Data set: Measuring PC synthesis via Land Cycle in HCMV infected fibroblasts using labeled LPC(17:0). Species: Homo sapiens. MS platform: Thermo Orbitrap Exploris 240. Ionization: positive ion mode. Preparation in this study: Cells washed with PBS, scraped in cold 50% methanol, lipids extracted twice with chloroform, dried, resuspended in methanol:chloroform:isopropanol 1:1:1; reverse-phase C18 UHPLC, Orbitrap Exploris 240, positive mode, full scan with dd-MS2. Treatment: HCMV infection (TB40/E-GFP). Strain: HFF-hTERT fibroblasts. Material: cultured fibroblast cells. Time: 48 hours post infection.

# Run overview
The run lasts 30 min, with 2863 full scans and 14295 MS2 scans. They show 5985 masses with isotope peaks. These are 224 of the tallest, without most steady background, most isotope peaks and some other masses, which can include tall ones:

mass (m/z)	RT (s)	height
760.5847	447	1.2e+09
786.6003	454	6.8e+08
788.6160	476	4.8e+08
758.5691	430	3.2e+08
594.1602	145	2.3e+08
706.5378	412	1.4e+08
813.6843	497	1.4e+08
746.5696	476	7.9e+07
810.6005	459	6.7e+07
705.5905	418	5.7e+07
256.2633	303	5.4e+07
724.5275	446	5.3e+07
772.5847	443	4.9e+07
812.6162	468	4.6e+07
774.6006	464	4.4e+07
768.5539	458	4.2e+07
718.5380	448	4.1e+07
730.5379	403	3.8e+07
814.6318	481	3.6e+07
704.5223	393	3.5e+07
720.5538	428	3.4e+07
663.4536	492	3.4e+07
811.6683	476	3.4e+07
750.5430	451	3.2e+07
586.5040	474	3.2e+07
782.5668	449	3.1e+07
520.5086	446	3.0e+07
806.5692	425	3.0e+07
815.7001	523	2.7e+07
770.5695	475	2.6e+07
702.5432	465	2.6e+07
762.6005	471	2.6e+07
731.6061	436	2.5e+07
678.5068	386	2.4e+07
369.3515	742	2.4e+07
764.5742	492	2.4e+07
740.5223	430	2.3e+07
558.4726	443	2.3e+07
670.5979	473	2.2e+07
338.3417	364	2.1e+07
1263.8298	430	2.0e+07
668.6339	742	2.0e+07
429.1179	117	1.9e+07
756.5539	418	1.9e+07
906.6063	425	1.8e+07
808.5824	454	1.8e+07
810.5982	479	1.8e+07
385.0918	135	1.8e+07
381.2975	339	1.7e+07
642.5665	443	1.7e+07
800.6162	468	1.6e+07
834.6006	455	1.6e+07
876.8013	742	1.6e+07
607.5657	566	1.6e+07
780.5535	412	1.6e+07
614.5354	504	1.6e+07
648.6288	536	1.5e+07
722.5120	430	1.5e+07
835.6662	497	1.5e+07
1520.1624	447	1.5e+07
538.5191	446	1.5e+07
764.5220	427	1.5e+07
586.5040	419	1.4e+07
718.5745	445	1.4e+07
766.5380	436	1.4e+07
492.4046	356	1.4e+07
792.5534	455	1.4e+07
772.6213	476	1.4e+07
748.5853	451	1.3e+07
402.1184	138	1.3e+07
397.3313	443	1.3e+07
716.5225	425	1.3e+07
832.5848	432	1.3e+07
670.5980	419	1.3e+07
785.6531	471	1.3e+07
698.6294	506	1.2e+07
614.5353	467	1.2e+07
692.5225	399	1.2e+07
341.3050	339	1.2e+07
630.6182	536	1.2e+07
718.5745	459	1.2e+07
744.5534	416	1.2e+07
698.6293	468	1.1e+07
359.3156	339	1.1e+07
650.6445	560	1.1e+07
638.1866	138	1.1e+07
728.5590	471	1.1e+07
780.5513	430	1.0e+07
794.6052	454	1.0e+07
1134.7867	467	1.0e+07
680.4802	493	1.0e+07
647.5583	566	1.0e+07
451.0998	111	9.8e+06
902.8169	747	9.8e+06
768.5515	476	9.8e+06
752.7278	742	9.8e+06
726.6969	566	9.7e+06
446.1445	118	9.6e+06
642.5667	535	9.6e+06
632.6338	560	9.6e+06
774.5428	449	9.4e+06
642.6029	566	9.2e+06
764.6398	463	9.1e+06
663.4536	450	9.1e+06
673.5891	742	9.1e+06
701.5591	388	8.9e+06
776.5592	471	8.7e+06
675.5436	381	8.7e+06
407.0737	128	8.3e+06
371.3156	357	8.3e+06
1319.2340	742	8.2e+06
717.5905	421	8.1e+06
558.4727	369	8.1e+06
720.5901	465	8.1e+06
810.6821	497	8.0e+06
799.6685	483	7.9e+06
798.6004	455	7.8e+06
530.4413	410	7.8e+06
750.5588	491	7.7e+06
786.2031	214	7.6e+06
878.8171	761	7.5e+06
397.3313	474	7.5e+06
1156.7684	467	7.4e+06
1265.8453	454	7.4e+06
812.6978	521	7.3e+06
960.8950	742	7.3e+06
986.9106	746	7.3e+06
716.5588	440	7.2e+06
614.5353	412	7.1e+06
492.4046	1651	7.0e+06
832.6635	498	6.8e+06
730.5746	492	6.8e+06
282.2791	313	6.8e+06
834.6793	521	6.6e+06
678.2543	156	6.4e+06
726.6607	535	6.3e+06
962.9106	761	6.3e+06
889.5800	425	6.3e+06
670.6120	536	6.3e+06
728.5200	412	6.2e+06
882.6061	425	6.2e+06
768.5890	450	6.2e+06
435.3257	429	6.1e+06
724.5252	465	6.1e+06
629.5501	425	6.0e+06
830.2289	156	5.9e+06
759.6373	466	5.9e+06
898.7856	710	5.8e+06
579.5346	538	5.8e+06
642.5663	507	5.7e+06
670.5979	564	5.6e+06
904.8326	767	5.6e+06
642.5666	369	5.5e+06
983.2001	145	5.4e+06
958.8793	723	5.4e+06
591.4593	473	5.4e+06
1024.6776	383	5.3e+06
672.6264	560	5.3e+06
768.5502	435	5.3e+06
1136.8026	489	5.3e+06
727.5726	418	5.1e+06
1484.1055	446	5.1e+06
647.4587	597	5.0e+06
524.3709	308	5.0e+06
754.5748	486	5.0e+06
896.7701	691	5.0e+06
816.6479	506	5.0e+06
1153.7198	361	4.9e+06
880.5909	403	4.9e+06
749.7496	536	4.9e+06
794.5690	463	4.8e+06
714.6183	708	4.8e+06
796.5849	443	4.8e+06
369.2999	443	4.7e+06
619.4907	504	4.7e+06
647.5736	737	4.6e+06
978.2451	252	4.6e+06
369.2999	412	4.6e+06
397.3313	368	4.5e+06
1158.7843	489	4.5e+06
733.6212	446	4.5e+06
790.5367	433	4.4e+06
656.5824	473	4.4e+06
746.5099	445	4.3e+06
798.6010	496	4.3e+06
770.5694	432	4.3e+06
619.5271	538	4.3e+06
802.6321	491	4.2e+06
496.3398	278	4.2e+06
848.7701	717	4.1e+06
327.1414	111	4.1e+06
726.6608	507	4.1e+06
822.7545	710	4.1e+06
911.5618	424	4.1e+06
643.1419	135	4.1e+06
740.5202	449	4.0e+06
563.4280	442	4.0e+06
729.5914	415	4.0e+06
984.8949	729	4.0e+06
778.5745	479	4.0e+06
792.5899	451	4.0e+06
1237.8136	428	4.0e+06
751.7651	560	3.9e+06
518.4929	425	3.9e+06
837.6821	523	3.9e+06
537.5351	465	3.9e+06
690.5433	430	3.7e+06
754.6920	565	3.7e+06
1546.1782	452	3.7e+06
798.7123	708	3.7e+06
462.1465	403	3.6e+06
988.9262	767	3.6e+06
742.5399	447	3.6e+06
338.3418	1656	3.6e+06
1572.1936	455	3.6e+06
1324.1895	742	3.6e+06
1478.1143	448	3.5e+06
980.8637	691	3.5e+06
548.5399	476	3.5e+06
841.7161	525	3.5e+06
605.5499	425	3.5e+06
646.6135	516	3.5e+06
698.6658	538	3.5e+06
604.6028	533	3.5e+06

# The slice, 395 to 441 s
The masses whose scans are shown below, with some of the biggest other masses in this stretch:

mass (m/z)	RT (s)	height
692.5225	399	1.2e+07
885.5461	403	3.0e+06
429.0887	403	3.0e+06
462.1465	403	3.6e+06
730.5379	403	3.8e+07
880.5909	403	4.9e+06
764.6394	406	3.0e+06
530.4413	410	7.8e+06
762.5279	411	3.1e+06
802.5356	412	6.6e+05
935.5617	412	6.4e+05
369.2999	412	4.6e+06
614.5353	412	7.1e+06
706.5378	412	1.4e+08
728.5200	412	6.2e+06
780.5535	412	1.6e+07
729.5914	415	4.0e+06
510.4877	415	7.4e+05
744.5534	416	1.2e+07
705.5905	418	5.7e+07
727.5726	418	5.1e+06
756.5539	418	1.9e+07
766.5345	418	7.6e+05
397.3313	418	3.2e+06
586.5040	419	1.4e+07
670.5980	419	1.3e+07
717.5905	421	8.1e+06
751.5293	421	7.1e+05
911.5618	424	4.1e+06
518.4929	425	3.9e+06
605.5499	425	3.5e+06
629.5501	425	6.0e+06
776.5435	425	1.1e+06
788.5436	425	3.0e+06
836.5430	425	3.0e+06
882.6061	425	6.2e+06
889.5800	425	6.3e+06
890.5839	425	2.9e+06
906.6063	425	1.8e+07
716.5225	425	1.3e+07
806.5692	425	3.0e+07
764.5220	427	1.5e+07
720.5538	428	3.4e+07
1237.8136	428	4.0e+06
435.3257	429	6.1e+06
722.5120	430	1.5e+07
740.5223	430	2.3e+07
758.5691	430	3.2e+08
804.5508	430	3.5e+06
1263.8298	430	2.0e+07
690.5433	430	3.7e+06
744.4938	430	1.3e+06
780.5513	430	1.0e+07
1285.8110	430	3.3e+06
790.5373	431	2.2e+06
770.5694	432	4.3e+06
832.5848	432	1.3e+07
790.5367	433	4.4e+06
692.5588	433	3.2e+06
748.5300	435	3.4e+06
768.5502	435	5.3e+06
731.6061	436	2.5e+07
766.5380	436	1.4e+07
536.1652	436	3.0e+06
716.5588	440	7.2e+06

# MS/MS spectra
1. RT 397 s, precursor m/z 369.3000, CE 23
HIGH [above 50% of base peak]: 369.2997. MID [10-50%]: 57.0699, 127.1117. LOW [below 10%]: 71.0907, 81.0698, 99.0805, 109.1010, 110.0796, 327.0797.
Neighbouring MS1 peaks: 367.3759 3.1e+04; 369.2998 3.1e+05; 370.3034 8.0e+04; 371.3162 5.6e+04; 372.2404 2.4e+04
Composition C22H41O4+; not identified further. May be an in-source fragment. (p = 1.00).
Peaks:
57.0699 C4H9+
81.0698 C6H9+
99.0805 C6H11O+
109.1010 C8H13+
127.1117 C8H15O+
369.2997 C22H41O4+ (precursor)

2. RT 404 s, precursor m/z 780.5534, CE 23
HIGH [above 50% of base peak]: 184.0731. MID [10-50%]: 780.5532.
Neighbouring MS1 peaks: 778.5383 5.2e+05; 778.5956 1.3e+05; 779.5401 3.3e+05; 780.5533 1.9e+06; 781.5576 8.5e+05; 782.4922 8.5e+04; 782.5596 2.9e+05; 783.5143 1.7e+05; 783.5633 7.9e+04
Likely formula C44H78NO8P ([M+H]+, ion C44H79NO8P+). (p = 0.96).
Peaks:
184.0731 C5H15NO4P+
780.5532 C44H79NO8P+ (precursor)

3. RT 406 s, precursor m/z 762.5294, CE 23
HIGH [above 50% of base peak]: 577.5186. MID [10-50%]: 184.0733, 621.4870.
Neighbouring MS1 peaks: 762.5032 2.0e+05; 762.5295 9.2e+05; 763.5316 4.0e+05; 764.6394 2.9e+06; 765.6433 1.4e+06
phosphatidylserine; PS 34:1; C40H76NO10P; [M+H]+. Sum composition; the individual chains are not resolved.
Peaks:
577.5186 C37H69O4+
621.4870 C37H68NO4P+•

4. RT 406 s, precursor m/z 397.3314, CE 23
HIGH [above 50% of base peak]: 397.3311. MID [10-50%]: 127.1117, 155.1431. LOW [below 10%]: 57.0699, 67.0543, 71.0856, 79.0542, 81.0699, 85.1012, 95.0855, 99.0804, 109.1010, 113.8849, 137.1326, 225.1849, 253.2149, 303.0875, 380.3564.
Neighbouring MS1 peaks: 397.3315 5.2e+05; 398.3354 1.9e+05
Composition C24H45O4+; not identified further. May be an in-source fragment. (p = 0.99).
Peaks:
57.0699 C4H9+
67.0543 C5H7+
71.0856 C5H11+
79.0542 C6H7+
81.0699 C6H9+
85.1012 C6H13+
95.0855 C7H11+
99.0804 C6H11O+
109.1010 C8H13+
127.1117 C8H15O+
137.1326 C10H17+
155.1431 C10H19O+
225.1849 C14H25O2+
397.3311 C24H45O4+ (precursor)

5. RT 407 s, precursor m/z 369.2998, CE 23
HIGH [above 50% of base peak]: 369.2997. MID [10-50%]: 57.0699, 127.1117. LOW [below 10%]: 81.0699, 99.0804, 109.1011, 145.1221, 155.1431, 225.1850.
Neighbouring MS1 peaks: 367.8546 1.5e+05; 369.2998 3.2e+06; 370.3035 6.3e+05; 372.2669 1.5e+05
Composition C22H41O4+; not identified further. May be an in-source fragment. (p = 1.00).
Peaks:
57.0699 C4H9+
81.0699 C6H9+
99.0804 C6H11O+
109.1011 C8H13+
127.1117 C8H15O+
145.1221 C8H17O2+
155.1431 C10H19O+
225.1850 C14H25O2+
369.2997 C22H41O4+ (precursor)

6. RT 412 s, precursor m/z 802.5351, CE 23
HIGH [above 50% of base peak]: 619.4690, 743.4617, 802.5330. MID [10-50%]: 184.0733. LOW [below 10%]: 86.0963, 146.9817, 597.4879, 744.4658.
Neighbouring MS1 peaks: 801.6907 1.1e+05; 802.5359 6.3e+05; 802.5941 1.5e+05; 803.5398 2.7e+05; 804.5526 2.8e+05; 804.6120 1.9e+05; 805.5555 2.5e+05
Appears at about the same time as scan 2, and the two masses fit one molecule, C44H78NO8P, as [M+H]+ there and [M+Na]+ here. Likely the lipid PC 36:5 (C44H78NO8P, [M+Na]+). (p = 0.85).
Peaks:
86.0963 C5H12N+
146.9817 C2H5NaO4P+
597.4879 C39H65O4+
743.4617 C41H69NaO8P+ (loss of C3H9N)
802.5330 C44H78NNaO8P+ (precursor)

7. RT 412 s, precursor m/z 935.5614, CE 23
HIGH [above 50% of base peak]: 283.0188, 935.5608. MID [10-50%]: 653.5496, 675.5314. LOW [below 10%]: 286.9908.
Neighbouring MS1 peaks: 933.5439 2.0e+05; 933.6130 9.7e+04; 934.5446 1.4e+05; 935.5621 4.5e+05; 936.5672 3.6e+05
[M+Na]+ of PI 40:5, C49H85O13P. (p = 0.97).
Peaks:
283.0188 C6H13NaO9P+
653.5496 C43H73O4+
935.5608 C49H85NaO13P+ (precursor)

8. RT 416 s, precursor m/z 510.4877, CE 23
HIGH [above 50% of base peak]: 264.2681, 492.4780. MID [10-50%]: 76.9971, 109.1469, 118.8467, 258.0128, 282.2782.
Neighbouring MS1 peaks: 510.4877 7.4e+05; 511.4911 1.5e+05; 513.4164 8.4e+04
Cer 18:1;O2/14:0, C32H63NO3, [M+H]+; ceramide by its class-specific fragments. Double-bond positions are not determined.
Peaks:
264.2681 C18H34N+
282.2782 C18H36NO+
492.4780 C32H62NO2+ (loss of H2O)

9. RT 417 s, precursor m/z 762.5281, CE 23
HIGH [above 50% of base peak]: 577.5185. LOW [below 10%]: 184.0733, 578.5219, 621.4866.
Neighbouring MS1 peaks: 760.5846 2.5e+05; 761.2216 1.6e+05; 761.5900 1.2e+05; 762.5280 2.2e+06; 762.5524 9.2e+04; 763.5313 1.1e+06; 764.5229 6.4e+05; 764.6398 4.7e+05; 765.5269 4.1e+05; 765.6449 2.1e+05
Level 3: PS 34:1 | C40H76NO10P | [M+H]+.
Peaks:
577.5185 C37H69O4+
621.4866 C34H70O7P+

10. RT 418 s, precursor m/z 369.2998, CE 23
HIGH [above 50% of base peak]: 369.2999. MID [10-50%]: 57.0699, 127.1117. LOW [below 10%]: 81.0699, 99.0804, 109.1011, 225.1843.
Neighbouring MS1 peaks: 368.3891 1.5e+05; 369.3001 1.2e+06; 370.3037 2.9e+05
Composition C22H41O4+; not identified further. May be an in-source fragment. (p = 1.00).
Peaks:
57.0699 C4H9+
81.0699 C6H9+
99.0804 C6H11O+
109.1011 C8H13+
127.1117 C8H15O+
225.1843 C14H25O2+
369.2999 C22H41O4+ (precursor)

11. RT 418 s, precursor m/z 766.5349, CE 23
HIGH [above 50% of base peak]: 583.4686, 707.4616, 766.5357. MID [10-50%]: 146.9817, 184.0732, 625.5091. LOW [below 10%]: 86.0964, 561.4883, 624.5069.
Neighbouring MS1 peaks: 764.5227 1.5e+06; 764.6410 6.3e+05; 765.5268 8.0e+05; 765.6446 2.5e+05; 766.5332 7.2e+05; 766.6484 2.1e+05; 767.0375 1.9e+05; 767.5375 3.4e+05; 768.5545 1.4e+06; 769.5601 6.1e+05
Composition C41H78NNaO8P+; not identified further. (p = 0.98).
Peaks:
86.0964 C5H12N+
146.9817 C2H5NaO4P+
561.4883 C36H65O4+
707.4616 C38H69NaO8P+ (loss of C3H9N)
766.5357 C41H78NNaO8P+ (precursor)

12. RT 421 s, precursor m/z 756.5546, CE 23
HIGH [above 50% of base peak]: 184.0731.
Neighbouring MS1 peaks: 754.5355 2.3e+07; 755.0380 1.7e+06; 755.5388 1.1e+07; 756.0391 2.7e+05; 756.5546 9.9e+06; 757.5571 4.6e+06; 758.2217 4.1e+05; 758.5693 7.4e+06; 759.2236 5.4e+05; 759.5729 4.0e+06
Likely formula C42H78NO8P ([M+H]+, ion C42H79NO8P+). (p = 0.98).
Peaks:
184.0731 C5H15NO4P+

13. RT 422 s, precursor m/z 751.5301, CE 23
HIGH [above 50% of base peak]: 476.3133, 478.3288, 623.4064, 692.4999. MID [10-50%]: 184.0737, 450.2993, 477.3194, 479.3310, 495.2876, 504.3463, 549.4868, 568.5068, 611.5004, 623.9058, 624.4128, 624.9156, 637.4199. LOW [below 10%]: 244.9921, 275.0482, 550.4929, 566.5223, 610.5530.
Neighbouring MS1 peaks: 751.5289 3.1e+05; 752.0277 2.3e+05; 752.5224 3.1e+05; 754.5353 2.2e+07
Reads as multiply charged ion. Another ion of the same compound would help confirm this. (p = 0.90)

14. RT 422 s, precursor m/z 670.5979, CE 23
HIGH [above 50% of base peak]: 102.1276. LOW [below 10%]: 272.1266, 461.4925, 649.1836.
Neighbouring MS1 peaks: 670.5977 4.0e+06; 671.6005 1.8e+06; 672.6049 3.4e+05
Composition C40H80NO6+; not identified further. (p = 0.93)

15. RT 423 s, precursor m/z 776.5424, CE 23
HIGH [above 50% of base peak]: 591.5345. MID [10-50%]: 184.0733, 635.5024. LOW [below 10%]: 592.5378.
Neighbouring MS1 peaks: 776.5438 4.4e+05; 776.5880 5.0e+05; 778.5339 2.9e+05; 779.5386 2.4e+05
Likely formula C41H78NO10P ([M+H]+, ion C41H79NO10P+). (p = 0.99). Class: Glycerophospholipids.
Peaks:
184.0733 C5H15NO4P+
591.5345 C38H71O4+
635.5024 C35H72O7P+

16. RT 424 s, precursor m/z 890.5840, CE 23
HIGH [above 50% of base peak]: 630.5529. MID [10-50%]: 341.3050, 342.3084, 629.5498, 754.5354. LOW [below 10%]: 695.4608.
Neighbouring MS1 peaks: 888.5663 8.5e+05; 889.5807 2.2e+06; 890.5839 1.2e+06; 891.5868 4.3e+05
Composition C47H86O13P+; not identified further. What was isolated is the M+1 isotope of that ion.

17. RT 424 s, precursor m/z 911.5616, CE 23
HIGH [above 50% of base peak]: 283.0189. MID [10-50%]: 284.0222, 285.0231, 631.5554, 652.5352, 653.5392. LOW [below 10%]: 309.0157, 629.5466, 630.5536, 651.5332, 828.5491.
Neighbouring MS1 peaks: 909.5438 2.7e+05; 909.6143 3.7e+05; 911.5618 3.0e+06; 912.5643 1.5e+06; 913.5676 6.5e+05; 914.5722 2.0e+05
Likely formula C47H85O13P ([M+Na]+, ion C47H85NaO13P+). (p = 0.92).
Peaks:
283.0189 C6H13NaO9P+
629.5466 C39H74NaO4+

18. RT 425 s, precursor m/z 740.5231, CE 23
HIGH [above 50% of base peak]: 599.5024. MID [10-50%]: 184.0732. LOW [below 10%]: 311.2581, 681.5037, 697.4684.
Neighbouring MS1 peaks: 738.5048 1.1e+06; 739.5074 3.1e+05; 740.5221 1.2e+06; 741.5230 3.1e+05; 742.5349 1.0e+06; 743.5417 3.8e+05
Composition C41H75NO8P+; not identified further. (p = 0.99).
Peaks:
184.0732 C5H15NO4P+
311.2581 C19H35O3+
599.5024 C39H67O4+

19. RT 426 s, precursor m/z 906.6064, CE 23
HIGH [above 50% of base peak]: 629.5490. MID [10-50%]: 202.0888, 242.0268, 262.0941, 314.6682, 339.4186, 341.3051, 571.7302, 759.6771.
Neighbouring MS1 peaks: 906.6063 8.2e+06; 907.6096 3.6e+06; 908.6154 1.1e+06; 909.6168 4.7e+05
Elutes with scan 17, and the two masses fit one molecule, C47H85O13P, as [M+Na]+ there and [M+NH4]+ here. [M+NH4]+ of PI 38:3, C47H85O13P (rule-based lipid annotation).
Peaks:
341.3051 C21H41O3+
629.5490 C41H73O4+

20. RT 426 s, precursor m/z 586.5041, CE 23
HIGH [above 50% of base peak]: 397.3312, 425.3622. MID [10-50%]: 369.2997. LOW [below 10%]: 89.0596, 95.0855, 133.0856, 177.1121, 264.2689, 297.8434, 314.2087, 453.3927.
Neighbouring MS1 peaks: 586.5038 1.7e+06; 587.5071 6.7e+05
Likely formula C34H64O6 ([M+NH4]+, ion C34H68NO6+). (p = 0.99). Class: Glycerolipids.
Peaks:
95.0855 C7H11+
264.2689 C18H34N+
369.2997 C22H41O4+
397.3312 C24H45O4+
425.3622 C26H49O4+
453.3927 C28H53O4+

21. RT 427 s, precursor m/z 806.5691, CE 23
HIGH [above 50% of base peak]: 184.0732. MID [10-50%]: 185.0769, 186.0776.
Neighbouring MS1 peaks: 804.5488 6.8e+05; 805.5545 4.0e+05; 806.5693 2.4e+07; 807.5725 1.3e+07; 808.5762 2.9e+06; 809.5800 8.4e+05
Level 3: PC 38:6 | C46H80NO8P | [M+H]+.
Peaks:
184.0732 C5H15NO4P+

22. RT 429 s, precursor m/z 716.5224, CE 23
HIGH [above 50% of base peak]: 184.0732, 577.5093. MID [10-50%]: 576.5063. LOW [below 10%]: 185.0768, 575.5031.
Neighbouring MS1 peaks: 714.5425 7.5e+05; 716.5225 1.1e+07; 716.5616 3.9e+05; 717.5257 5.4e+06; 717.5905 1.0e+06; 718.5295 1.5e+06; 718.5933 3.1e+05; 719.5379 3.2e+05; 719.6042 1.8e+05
Composition C39H75NO8P+; not identified further. (p = 0.99).
Peaks:
184.0732 C5H15NO4P+
575.5031 C37H67O4+

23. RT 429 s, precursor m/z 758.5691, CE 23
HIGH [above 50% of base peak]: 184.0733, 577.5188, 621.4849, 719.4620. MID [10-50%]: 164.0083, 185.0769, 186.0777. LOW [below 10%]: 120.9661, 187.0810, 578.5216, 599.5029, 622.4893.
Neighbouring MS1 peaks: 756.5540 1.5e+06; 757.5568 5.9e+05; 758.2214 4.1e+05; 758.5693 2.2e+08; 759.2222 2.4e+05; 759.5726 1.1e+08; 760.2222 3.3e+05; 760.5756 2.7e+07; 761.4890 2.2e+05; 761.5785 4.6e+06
Level 3: PC 34:2 | C42H80NO8P | [M+H]+.
Peaks:
184.0733 C5H15NO4P+
577.5188 C37H69O4+
599.5029 C39H67O4+
621.4849 C34H70O7P+

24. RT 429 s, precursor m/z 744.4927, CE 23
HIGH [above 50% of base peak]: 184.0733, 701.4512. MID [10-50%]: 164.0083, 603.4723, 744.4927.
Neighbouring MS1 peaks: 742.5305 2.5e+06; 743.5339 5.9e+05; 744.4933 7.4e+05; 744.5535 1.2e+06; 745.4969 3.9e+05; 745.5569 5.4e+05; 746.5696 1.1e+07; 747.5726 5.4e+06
Composition C41H72NNaO7P+; not identified further. (p = 0.96). Class: Glycerophospholipids.
Peaks:
164.0083 C2H8NNaO4P+
701.4512 C39H67NaO7P+ (loss of C2H5N)
744.4927 C41H72NNaO7P+ (precursor)

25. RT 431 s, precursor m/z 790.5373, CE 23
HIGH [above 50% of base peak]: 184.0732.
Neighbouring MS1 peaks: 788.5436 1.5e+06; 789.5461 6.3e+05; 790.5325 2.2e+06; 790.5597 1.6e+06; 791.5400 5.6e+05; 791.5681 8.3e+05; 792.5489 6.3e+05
Composition C45H77NO8P+; not identified further. (p = 0.96).
Peaks:
184.0732 C5H15NO4P+

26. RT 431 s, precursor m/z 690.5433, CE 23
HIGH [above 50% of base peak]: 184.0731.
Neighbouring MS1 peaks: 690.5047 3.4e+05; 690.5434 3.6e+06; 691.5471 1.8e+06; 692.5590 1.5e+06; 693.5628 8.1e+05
Composition C38H77NO7P+; not identified further. (p = 0.99). Class: Glycerophospholipids.
Peaks:
184.0731 C5H15NO4P+

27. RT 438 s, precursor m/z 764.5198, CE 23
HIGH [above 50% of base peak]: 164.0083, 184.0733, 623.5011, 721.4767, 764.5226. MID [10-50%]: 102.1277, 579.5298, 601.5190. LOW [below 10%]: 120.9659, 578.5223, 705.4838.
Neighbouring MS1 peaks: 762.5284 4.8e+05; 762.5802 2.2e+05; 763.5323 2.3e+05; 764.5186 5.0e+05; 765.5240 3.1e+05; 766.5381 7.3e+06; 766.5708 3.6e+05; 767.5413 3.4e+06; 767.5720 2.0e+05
Composition C41H76NNaO8P+; not identified further. (p = 0.98).
Peaks:
102.1277 C6H16N+
164.0083 C2H8NNaO4P+
601.5190 C39H69O4+
721.4767 C39H71NaO8P+ (loss of C2H5N)
764.5226 C41H76NNaO8P+ (precursor)

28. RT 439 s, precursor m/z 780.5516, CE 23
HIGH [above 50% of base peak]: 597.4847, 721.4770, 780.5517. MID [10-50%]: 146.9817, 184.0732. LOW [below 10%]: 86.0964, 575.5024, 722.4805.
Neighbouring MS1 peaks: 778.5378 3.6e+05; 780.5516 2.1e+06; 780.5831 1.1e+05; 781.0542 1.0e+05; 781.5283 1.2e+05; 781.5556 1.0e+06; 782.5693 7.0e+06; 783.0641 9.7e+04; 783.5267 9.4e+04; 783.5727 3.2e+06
Comes out with scan 23, and together they fit one molecule, C42H80NO8P, as [M+H]+ there and [M+Na]+ here. The ion is then C42H80NNaO8P+.
Peaks:
86.0964 C5H12N+
146.9817 C2H5NaO4P+
575.5024 C37H67O4+
721.4770 C39H71NaO8P+ (loss of C3H9N)
780.5517 C42H80NNaO8P+ (precursor)

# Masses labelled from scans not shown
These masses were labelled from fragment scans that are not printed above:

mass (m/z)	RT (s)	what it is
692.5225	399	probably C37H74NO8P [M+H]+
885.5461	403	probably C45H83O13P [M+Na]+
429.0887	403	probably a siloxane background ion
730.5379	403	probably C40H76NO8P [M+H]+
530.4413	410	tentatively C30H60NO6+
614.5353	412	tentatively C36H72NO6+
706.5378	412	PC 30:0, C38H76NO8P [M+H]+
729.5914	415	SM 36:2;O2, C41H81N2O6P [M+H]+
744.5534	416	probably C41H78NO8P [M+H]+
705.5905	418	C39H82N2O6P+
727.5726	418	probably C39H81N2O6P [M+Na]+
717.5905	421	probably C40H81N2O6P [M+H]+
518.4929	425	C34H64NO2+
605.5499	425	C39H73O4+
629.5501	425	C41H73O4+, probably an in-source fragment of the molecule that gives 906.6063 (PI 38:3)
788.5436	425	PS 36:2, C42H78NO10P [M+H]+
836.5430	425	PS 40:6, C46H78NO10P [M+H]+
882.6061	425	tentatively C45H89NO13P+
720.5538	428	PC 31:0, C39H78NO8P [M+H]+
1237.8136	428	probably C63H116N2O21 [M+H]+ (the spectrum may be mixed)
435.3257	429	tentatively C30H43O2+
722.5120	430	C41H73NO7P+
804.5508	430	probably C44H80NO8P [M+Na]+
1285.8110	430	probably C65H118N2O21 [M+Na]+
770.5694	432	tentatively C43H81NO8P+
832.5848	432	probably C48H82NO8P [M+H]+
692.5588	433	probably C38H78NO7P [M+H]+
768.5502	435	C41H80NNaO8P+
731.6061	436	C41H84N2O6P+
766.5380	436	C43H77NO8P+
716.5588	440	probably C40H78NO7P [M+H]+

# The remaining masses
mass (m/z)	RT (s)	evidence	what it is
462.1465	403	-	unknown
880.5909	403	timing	probably [M+NH4]+ of the molecule that gives 885.5461 (C45H83O13P)
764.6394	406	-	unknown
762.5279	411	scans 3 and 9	PS 34:1, C40H76NO10P [M+H]+
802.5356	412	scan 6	likely PC 36:5, C44H78NO8P [M+Na]+
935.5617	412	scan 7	PI 40:5, C49H85O13P [M+Na]+
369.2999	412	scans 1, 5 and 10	C22H41O4+
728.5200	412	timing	probably [M+Na]+ of the molecule that gives 706.5378 (PC 30:0)
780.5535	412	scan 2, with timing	probably [M+H]+ of the molecule that gives 802.5356 (likely PC 36:5)
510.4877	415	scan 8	Cer 18:1;O2/14:0, C32H63NO3 [M+H]+
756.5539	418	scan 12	probably C42H78NO8P [M+H]+
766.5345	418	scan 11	C41H78NNaO8P+
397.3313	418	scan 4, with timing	C24H45O4+, probably an in-source fragment of the molecule that gives 586.5040 (C34H64O6)
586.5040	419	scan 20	probably C34H64O6 [M+NH4]+
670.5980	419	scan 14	C40H80NO6+
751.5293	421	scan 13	probably a multiply charged ion
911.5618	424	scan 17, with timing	probably [M+Na]+ of the molecule that gives 906.6063 (PI 38:3)
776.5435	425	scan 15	probably C41H78NO10P [M+H]+
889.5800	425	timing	probably [M+H]+ of the molecule that gives 906.6063 (PI 38:3)
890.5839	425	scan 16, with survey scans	probably an isotope peak of 889.5800
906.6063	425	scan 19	PI 38:3, C47H85O13P [M+NH4]+
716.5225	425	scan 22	C39H75NO8P+
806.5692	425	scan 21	PC 38:6, C46H80NO8P [M+H]+
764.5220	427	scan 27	C41H76NNaO8P+
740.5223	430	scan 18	C41H75NO8P+
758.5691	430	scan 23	PC 34:2, C42H80NO8P [M+H]+
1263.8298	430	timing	probably [M+H]+ of the molecule that gives 1285.8110 (C65H118N2O21)
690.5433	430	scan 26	C38H77NO7P+
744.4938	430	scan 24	C41H72NNaO7P+
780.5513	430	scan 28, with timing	probably [M+Na]+ of the molecule that gives 758.5691 (PC 34:2)
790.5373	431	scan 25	C45H77NO8P+
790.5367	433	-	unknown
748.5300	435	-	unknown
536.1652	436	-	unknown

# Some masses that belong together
- At 403 s, 2 masses probably come from one molecule, C45H83O13P: 885.5461 [M+Na]+ and 880.5909 [M+NH4]+.
- At 412 s, 2 masses probably come from one molecule, likely PC 36:5 (C44H78NO8P): 802.5356 [M+Na]+ and 780.5535 [M+H]+.
- At 412 s, 2 masses probably come from one molecule, PC 30:0 (C38H76NO8P): 706.5378 [M+H]+ and 728.5200 [M+Na]+.
- At 419 s, 2 masses probably come from one molecule, C34H64O6: 586.5040 [M+NH4]+ and 397.3313 fragment.
- At 425 s, 4 masses probably come from one molecule, PI 38:3 (C47H85O13P): 906.6063 [M+NH4]+, 889.5800 [M+H]+, 911.5618 [M+Na]+ and 629.5501 fragment.
- At 430 s, 2 masses probably come from one molecule, PC 34:2 (C42H80NO8P): 758.5691 [M+H]+ and 780.5513 [M+Na]+.
- At 430 s, 2 masses probably come from one molecule, C65H118N2O21: 1285.8110 [M+Na]+ and 1263.8298 [M+H]+.